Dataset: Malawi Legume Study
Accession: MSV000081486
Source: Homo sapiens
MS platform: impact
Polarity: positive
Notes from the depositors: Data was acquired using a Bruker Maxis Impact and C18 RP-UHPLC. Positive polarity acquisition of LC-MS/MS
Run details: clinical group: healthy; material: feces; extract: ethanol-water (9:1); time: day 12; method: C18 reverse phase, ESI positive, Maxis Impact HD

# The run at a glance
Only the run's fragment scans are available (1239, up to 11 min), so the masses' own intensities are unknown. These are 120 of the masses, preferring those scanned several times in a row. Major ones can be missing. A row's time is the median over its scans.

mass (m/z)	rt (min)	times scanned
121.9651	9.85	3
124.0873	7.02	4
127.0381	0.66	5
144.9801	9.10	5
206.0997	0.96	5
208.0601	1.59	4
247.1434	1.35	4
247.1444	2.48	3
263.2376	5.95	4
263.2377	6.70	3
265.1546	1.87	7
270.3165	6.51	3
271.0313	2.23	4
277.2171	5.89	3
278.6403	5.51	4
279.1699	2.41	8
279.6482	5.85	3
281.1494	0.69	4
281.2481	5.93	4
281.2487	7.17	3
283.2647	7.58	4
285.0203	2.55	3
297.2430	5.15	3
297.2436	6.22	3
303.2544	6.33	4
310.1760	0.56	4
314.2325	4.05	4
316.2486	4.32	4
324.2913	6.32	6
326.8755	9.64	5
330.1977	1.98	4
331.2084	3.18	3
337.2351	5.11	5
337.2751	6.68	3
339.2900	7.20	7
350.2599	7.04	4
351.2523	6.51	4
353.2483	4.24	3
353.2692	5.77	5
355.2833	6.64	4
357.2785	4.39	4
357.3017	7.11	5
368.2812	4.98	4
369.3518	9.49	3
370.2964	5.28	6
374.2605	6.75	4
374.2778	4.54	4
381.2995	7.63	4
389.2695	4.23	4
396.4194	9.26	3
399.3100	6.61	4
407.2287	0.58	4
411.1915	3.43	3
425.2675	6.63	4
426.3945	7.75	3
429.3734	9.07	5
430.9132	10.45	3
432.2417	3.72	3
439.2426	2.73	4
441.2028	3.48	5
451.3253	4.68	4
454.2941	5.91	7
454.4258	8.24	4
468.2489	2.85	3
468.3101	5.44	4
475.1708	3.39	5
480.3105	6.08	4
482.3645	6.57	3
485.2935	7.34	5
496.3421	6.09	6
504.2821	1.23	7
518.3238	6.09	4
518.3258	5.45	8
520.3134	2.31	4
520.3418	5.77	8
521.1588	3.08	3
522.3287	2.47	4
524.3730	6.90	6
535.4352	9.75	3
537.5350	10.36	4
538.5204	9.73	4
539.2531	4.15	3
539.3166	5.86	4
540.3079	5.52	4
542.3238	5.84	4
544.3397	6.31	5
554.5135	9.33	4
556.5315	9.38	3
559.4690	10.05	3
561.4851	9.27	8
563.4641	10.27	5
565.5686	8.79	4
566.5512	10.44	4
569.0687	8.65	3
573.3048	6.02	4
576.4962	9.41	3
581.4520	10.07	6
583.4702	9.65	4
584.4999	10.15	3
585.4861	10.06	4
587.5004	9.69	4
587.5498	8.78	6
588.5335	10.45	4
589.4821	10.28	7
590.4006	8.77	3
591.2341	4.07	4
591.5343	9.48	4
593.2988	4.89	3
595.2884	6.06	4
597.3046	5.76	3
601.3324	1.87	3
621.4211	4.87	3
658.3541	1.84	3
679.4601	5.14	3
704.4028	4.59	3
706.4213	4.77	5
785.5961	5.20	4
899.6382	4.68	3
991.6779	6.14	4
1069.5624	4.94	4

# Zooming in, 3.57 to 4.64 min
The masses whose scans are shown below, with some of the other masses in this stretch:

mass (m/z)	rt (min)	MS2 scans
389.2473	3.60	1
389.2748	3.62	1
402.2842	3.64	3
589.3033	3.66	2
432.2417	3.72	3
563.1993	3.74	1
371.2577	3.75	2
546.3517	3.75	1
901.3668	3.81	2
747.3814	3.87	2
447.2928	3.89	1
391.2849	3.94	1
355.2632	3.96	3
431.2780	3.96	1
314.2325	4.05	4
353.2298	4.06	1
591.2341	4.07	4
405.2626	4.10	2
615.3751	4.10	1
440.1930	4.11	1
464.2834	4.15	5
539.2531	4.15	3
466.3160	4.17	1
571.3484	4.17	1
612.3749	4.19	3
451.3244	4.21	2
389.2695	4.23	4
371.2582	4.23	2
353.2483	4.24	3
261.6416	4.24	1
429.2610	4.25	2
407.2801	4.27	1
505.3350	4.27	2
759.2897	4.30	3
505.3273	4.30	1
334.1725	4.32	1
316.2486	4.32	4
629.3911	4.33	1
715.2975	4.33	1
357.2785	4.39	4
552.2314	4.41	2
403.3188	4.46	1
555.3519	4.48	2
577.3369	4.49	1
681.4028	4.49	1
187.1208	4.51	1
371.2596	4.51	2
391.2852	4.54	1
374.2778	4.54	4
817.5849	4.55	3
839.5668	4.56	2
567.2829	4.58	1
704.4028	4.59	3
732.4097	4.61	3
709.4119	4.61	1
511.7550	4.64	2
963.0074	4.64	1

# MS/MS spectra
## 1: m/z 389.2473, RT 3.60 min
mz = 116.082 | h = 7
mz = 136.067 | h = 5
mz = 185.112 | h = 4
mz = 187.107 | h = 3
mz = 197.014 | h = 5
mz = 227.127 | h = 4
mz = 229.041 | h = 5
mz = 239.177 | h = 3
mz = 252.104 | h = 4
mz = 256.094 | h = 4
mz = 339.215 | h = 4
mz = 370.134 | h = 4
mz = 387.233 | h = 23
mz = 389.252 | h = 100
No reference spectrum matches. Candidate ion formulas, none certain: C19H37N2O4S+ 0.09.

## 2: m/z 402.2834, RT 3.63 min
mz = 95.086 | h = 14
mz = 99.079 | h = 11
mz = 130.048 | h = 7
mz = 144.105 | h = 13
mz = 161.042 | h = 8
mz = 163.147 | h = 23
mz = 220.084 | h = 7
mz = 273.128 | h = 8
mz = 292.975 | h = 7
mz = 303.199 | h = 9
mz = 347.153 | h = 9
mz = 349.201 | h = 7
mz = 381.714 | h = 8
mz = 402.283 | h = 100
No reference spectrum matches. No confident formula. Small ions: 163.147 C12H19+, 95.086 C7H11+.

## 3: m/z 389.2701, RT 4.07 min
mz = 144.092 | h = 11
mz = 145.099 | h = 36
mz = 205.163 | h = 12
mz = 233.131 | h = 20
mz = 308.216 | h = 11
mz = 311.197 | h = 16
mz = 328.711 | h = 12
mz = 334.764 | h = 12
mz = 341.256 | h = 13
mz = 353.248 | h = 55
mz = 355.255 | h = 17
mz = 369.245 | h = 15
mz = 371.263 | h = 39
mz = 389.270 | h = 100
The ion is C24H37O4+.

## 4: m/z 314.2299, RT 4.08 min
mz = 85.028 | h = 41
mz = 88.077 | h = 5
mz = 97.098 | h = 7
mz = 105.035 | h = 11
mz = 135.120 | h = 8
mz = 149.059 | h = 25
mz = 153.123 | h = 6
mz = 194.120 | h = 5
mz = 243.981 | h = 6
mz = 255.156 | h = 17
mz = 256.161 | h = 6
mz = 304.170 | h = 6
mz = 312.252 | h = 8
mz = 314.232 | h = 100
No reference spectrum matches. No confident formula. Precursor loses C3H9N to 255.156. Small ions: 85.028 C4H5O2+.

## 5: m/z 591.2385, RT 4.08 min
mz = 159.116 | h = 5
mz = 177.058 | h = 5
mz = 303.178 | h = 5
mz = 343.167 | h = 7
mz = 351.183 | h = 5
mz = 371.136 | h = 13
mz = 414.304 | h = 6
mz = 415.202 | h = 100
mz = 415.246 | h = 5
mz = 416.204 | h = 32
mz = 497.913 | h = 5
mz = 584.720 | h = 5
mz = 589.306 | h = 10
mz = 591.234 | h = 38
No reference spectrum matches. No confident formula. Precursor loses C6H8O6 to 415.202. Small ions: 159.116 C12H15+.

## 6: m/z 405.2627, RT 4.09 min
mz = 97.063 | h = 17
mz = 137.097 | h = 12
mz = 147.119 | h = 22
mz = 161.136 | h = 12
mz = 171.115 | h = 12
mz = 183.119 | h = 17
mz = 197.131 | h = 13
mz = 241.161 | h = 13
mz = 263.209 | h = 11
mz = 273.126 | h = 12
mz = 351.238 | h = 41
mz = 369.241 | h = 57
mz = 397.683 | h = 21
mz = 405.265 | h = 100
Tentative composition C24H37O5+.

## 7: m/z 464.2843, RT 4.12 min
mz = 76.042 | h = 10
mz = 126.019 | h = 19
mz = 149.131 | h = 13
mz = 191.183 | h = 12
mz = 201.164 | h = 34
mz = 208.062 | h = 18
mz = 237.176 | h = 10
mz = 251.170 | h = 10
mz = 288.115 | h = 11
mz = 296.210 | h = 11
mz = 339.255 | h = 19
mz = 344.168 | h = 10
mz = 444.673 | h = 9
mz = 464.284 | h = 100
The ion is C26H42NO4S+. A better scan would help confirm this. Estimated probability 0.94.
Peak formulas, by exact mass: 126.019 C5H4NO3+; 149.131 C11H17+; 201.164 C15H21+; 208.062 C7H14NO4S+; 464.284 C26H42NO4S+ (precursor)

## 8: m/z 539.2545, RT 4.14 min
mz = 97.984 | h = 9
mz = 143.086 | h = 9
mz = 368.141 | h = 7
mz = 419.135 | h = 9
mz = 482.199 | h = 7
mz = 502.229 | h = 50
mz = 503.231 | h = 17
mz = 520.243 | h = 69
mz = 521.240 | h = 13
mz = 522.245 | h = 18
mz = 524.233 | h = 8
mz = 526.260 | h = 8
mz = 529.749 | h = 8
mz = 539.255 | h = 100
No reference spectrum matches. No confident formula. Precursor loses H2O to 521.240. Small ions: 143.086 C11H11+.

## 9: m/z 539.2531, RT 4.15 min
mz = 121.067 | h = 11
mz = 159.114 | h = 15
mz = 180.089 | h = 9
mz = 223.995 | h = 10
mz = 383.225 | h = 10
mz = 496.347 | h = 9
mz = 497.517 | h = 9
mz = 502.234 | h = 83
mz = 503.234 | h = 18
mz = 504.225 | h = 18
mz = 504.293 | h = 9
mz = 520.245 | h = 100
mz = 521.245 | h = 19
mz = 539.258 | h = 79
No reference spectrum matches. Candidate ion formulas, none certain: C26H34F3N4O5+ 0.11.

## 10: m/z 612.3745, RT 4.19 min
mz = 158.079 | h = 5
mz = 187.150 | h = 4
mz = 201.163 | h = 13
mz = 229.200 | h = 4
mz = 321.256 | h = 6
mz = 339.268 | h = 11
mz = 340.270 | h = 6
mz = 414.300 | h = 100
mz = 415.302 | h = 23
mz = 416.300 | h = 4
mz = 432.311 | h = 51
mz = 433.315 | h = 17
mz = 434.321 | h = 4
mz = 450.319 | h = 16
C32H54NO10+; most likely C32H53NO10 as [M+H]+. No structure assigned. Estimated probability 0.94.
Structure candidates for C32H53NO10 [M+H]+, most likely first: CC(CCC(=O)NCC(=O)O)C1CCC2C3C(O)CC4CC(OC5OC(CO)C(O)C(O)C5O)CCC4(C)C3CCC12C (in silico), p=0.09; CC(CCC(=O)NCC(=O)O)C1CCC2C3CCC4CC(OC5OC(CO)C(O)C(O)C5O)CCC4(C)C3CC(O)C12C, p=0.06; CC(CCC(=O)NCC(=O)O)C1CCC2C3C(OC4OC(CO)C(O)C(O)C4O)CC4CC(O)CCC4(C)C3CCC12C (in silico), p=0.03; not listed, p=0.82
Peak formulas, by exact mass: 158.079 C7H12NO3+; 201.163 C15H21+; 321.256 C24H33+; 339.268 C24H35O+; 414.300 C26H40NO3+ (loss of C6H14O7); 416.300 C22H42NO6+ (loss of C10H12O4); 432.311 C26H42NO4+ (loss of C6H12O6); 450.319 C26H44NO5+ (loss of C6H10O5)

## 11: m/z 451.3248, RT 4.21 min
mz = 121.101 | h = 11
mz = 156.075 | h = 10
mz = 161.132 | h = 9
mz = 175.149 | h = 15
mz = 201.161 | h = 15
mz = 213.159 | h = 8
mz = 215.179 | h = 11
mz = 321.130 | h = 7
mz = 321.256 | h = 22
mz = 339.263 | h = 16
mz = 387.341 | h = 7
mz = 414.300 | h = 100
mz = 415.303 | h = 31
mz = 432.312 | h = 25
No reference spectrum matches. No confident formula. Small ions: 161.132 C12H17+, 121.101 C9H13+.

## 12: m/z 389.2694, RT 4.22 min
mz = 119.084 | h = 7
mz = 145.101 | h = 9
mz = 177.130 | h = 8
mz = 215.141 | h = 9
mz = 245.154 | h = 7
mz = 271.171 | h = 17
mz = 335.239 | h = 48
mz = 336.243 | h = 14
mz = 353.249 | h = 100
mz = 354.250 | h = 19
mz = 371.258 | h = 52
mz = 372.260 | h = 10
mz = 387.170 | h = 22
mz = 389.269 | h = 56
[M+H-H2O]+ of C24H38O5; best candidate, uncertain: 7-Ketodeoxycholic acid, CC(CCC(=O)O)C1CCC2C3C(=O)CC4CC(O)CCC4(C)C3CC(O)C12C. Estimated probability 0.69.
Structure candidates, most likely first: 7-Ketodeoxycholic acid, CC(CCC(=O)O)C1CCC2C3C(=O)CC4CC(O)CCC4(C)C3CC(O)C12C as [M+H-H2O]+, p=0.69; CC(CCC(=O)O)C1CCC2C3=CCC4CC(O)CCC4(C)C3=CC(O)C21C as [M+H]+, p=0.04; not listed, p=0.27
Peak formulas, by exact mass: 119.084 C9H11+; 145.101 C11H13+; 215.141 C15H19O+ (loss of C9H18O3); 245.154 C16H21O2+ (loss of C8H16O2); 353.249 C24H33O2+ (loss of 2 H2O); 371.258 C24H35O3+ (loss of H2O); 389.269 C24H37O4+ (precursor)

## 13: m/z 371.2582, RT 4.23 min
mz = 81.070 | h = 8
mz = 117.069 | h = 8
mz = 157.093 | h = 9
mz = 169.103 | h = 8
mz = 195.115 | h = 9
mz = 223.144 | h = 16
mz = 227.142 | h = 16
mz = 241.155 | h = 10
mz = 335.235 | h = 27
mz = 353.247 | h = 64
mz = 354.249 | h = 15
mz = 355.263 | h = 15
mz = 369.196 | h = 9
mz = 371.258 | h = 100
Comes out with scan 12, and the two masses fit one molecule, C24H38O5, as [M+H-H2O]+ there and [M+H-2H2O]+ here. So this ion is probably C24H35O3+.

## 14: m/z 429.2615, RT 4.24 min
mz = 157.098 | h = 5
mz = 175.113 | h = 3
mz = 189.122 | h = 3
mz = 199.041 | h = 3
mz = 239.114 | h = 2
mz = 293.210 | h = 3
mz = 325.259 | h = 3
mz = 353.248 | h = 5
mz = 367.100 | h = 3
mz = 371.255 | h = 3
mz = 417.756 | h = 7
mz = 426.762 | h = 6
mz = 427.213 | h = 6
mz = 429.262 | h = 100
Tentative composition C24H38NaO5+. A better scan would help confirm this.

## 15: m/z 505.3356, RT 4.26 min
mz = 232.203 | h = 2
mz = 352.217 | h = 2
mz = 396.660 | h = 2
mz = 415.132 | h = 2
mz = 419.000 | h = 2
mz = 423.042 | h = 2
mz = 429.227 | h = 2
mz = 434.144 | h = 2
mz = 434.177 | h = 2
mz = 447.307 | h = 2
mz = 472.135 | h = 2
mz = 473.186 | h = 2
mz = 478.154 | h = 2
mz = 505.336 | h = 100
The ion is C24H50NaO9+. This ion alone may not settle the call.

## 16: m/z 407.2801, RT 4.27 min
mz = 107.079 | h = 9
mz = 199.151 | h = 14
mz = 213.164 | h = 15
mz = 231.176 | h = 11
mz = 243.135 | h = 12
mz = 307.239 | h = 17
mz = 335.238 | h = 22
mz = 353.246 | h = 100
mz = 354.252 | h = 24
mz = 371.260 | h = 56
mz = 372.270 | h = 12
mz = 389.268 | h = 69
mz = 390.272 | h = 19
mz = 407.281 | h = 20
Appears at about the same time as scan 12, and together they fit one molecule, C24H38O5, as [M+H-H2O]+ there and [M+H]+ here. From this scan alone: [M+H]+ of C24H38O5; best candidate, uncertain: 3-alpha-7-beta-12-keto, CC(CCC(=O)O)C1CCC2C3C(O)CC4CC(O)CCC4(C)C3CC(=O)C12C. Estimated probability 0.54.
Structure candidates for C24H38O5 [M+H]+, most likely first: 3-alpha-7-beta-12-keto, CC(CCC(=O)O)C1CCC2C3C(O)CC4CC(O)CCC4(C)C3CC(=O)C12C, p=0.54; 3alpha,12beta-Dihydroxy-11-oxo-5beta-cholan-24-oic Acid, CC(CCC(=O)O)C1CCC2C3CCC4CC(O)CCC4(C)C3C(=O)C(O)C12C, p=0.05; CC(CCC(=O)O)C1CC(=O)C2C3CCC4CC(O)CCC4(C)C3CC(O)C12C, p=0.04; not listed, p=0.37
Peak formulas, by exact mass: 213.164 C16H21+ (loss of C8H18O5); 307.239 C23H31+; 335.238 C24H31O+; 353.246 C24H33O2+ (loss of 3 H2O); 389.268 C24H37O4+ (loss of H2O); 407.281 C24H39O5+ (precursor)

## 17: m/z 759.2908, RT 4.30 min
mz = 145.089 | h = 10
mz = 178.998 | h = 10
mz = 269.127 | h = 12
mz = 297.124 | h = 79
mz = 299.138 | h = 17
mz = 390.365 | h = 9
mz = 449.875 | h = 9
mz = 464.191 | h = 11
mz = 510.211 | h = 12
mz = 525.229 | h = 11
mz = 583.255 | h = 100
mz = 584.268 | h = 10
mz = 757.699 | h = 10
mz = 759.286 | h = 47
C39H43N4O12+; most likely C39H42N4O12 as [M+H]+. No structure assigned. A better scan would help confirm this. Estimated probability 0.78.
Peak formulas, by exact mass: 269.127 C16H17N2O2+; 297.124 C17H17N2O3+; 299.138 C17H19N2O3+; 510.211 C28H32NO8+; 759.286 C39H43N4O12+ (precursor)

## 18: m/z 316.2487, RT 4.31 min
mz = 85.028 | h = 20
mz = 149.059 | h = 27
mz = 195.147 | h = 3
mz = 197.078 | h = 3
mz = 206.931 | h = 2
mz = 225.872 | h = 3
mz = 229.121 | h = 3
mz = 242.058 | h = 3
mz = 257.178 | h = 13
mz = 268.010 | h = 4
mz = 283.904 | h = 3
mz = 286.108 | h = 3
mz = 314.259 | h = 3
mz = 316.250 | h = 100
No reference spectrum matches. No confident formula. Small ions: 85.028 C4H5O2+.

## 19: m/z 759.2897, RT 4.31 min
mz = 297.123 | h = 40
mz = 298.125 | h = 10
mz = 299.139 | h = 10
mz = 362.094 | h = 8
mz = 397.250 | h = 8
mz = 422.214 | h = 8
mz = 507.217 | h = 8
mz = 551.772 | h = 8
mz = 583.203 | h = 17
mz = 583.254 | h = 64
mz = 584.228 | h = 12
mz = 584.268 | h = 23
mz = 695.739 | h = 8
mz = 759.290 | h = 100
C39H43N4O12+; most likely C39H42N4O12 as [M+H]+. No structure assigned. Estimated probability 0.79. Likely class: Tetrapyrroles and derivatives. A better scan would help confirm this.
Peak formulas, by exact mass: 297.123 C17H17N2O3+; 299.139 C17H19N2O3+; 583.254 C33H35N4O6+ (loss of C6H8O6); 584.228 C34H34NO8+ (loss of C5H9N3O4); 759.290 C39H43N4O12+ (precursor)

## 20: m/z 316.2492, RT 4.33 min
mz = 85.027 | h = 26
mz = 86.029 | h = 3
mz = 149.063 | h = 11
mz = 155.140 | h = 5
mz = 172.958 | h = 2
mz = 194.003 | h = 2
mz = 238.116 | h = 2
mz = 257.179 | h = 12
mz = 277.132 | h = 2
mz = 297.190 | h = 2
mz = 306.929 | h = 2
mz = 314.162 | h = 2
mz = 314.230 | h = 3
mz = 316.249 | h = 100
The ion is C17H34NO4+.

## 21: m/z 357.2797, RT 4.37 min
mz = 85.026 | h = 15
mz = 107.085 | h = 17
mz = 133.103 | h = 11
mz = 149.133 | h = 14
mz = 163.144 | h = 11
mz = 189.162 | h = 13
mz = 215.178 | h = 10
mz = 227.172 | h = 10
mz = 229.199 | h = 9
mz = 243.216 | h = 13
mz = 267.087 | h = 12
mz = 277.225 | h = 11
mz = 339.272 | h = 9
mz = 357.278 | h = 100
Tentative composition C24H37O2+.

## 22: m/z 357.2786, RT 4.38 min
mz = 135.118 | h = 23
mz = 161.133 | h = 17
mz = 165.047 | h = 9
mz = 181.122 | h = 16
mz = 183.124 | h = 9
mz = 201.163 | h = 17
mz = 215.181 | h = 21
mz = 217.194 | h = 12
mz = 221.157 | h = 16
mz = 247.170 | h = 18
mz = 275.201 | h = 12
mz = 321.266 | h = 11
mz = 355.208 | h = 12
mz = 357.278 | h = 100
Tentative composition C24H37O2+.

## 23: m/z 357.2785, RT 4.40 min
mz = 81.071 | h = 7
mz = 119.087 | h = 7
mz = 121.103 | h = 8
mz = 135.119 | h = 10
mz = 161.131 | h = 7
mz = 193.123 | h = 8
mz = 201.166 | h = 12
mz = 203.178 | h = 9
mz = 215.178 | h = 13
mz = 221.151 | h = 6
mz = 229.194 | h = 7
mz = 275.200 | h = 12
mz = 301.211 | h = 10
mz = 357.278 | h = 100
Tentative composition C24H37O2+.

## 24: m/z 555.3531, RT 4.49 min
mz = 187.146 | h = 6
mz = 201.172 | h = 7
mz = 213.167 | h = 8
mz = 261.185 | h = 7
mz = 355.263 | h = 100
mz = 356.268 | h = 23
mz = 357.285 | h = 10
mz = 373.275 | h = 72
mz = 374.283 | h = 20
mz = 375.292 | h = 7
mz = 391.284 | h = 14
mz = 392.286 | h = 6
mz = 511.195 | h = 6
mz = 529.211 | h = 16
C30H51O9+; most likely C30H50O9 as [M+H]+. No structure assigned.

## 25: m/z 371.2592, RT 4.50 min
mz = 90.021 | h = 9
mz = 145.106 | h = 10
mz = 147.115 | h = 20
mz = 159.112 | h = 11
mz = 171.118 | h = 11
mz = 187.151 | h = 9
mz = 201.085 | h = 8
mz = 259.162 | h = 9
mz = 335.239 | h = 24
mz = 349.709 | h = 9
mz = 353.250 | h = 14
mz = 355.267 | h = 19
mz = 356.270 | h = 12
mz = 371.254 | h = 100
The ion is C24H35O3+.

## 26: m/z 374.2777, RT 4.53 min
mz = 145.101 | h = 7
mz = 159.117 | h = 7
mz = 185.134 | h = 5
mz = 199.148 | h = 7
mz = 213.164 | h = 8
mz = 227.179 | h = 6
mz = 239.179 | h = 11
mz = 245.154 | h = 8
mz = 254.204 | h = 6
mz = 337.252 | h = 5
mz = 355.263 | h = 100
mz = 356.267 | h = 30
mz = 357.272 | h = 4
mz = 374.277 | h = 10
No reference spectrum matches. Candidate ion formulas, none certain: C22H36N3O2+ 0.66. If right, neutral C22H35N3O2, [M+H]+. Assuming C22H36N3O2+: fragments: 245.154 C16H21O2+, 239.179 C18H23+, 227.179 C17H23+, 213.164 C16H21+, 199.148 C15H19+, 159.117 C12H15+, 145.101 C11H13+.

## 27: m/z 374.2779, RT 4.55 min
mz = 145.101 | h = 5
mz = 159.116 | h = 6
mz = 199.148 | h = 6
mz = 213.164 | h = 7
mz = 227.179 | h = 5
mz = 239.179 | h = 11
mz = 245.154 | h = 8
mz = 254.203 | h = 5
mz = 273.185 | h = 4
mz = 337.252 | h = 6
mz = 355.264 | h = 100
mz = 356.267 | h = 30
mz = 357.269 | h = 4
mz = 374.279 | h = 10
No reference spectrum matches. No confident formula. Small ions: 159.116 C12H15+, 145.101 C11H13+.

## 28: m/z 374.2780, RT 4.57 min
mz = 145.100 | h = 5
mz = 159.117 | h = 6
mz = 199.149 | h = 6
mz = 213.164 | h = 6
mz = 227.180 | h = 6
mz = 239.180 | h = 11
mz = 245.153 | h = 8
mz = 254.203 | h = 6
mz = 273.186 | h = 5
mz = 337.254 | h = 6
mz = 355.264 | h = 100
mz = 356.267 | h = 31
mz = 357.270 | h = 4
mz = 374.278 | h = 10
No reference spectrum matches. No confident formula. Small ions: 159.117 C12H15+, 145.100 C11H13+.

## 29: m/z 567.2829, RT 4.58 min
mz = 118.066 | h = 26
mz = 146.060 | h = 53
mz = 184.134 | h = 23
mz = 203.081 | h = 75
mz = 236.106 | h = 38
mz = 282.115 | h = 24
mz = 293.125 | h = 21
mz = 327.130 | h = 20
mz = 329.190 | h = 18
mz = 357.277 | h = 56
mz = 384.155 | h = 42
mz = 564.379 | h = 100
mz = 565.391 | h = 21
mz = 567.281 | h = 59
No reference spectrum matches. No confident formula. Small ions: 118.066 C8H8N+.

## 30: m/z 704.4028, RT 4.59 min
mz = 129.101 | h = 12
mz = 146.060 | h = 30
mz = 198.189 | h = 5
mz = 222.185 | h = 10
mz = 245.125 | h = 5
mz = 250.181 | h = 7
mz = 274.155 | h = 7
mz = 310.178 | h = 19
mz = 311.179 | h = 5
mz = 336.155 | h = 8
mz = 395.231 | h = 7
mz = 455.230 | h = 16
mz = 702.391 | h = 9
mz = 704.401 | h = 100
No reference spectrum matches. No confident formula.

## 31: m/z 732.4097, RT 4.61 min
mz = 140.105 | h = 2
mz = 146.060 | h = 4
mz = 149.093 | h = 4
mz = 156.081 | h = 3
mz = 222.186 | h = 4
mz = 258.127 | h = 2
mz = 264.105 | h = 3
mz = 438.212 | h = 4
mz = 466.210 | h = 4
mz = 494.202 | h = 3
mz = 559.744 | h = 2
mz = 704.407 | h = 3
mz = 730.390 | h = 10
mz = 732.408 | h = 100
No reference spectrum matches. No confident formula. Precursor loses CO to 704.407. Small ions: 156.081 C11H10N+.

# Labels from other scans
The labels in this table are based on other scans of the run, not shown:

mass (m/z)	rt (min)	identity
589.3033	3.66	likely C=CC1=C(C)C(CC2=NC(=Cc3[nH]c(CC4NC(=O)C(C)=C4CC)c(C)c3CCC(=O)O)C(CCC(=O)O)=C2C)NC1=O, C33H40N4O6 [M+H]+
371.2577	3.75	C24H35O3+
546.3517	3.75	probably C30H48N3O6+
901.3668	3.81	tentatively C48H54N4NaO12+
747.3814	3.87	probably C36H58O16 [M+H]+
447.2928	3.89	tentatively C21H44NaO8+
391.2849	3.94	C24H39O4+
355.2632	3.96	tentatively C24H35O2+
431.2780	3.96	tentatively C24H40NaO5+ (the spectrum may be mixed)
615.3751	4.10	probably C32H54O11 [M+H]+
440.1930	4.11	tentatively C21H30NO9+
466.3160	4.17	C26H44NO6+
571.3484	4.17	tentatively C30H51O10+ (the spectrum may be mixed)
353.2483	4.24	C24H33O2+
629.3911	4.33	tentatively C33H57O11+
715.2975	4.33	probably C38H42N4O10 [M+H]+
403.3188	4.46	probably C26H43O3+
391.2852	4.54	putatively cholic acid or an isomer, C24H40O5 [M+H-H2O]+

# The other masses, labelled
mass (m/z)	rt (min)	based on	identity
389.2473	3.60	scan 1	unlabelled
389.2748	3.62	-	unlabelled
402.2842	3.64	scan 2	unlabelled
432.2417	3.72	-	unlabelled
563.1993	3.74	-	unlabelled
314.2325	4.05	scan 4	unlabelled
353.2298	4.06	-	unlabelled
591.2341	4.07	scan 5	unlabelled
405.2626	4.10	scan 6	tentatively C24H37O5+
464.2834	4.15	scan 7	probably C26H42NO4S+
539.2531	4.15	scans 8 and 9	unlabelled
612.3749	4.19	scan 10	probably C32H53NO10 [M+H]+
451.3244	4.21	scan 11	unlabelled
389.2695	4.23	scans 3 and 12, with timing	tentatively 7-Ketodeoxycholic acid, C24H38O5 [M+H-H2O]+, though it may just be [M+H-H2O]+ of the molecule that gives 407.2801 (tentatively 3-alpha-7-beta-12-keto)
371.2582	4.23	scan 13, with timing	probably [M+H-2H2O]+ of the molecule that gives 407.2801 (tentatively 3-alpha-7-beta-12-keto)
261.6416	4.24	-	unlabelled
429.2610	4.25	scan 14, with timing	probably [M+Na]+ of the molecule that gives 407.2801 (tentatively 3-alpha-7-beta-12-keto)
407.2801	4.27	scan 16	tentatively 3-alpha-7-beta-12-keto, C24H38O5 [M+H]+
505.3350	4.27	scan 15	probably C24H50NaO9+
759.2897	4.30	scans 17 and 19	probably C39H42N4O12 [M+H]+
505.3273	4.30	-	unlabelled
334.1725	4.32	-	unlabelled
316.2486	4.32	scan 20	probably C17H34NO4+
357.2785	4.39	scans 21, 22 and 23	tentatively C24H37O2+
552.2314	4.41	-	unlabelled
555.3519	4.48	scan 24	probably C30H50O9 [M+H]+
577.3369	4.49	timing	probably [M+Na]+ of the molecule that gives 555.3519 (C30H50O9)
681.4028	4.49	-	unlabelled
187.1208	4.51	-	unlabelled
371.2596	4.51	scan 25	probably C24H35O3+
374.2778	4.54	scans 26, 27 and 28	unlabelled
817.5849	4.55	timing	probably [2M+H]+ of the molecule that gives 391.2852 (putatively cholic acid or an isomer)
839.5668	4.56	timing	probably [2M+Na]+ of the molecule that gives 391.2852 (putatively cholic acid or an isomer)
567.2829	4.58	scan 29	unlabelled
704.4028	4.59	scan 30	unlabelled
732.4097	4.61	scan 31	unlabelled
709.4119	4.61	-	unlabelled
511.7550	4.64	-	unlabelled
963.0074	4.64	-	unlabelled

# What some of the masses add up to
- At 4.27 min, 3 masses probably come from one molecule, tentatively 3-alpha-7-beta-12-keto (C24H38O5): 407.2801 [M+H]+, 429.2610 [M+Na]+ and 371.2582 [M+H-2H2O]+.
- At 4.48 min, 2 masses probably come from one molecule, C30H50O9: 555.3519 [M+H]+ and 577.3369 [M+Na]+.
- At 4.54 min, 3 masses probably come from one molecule, putatively cholic acid or an isomer (C24H40O5): 391.2852 [M+H-H2O]+, 817.5849 [2M+H]+ and 839.5668 [2M+Na]+.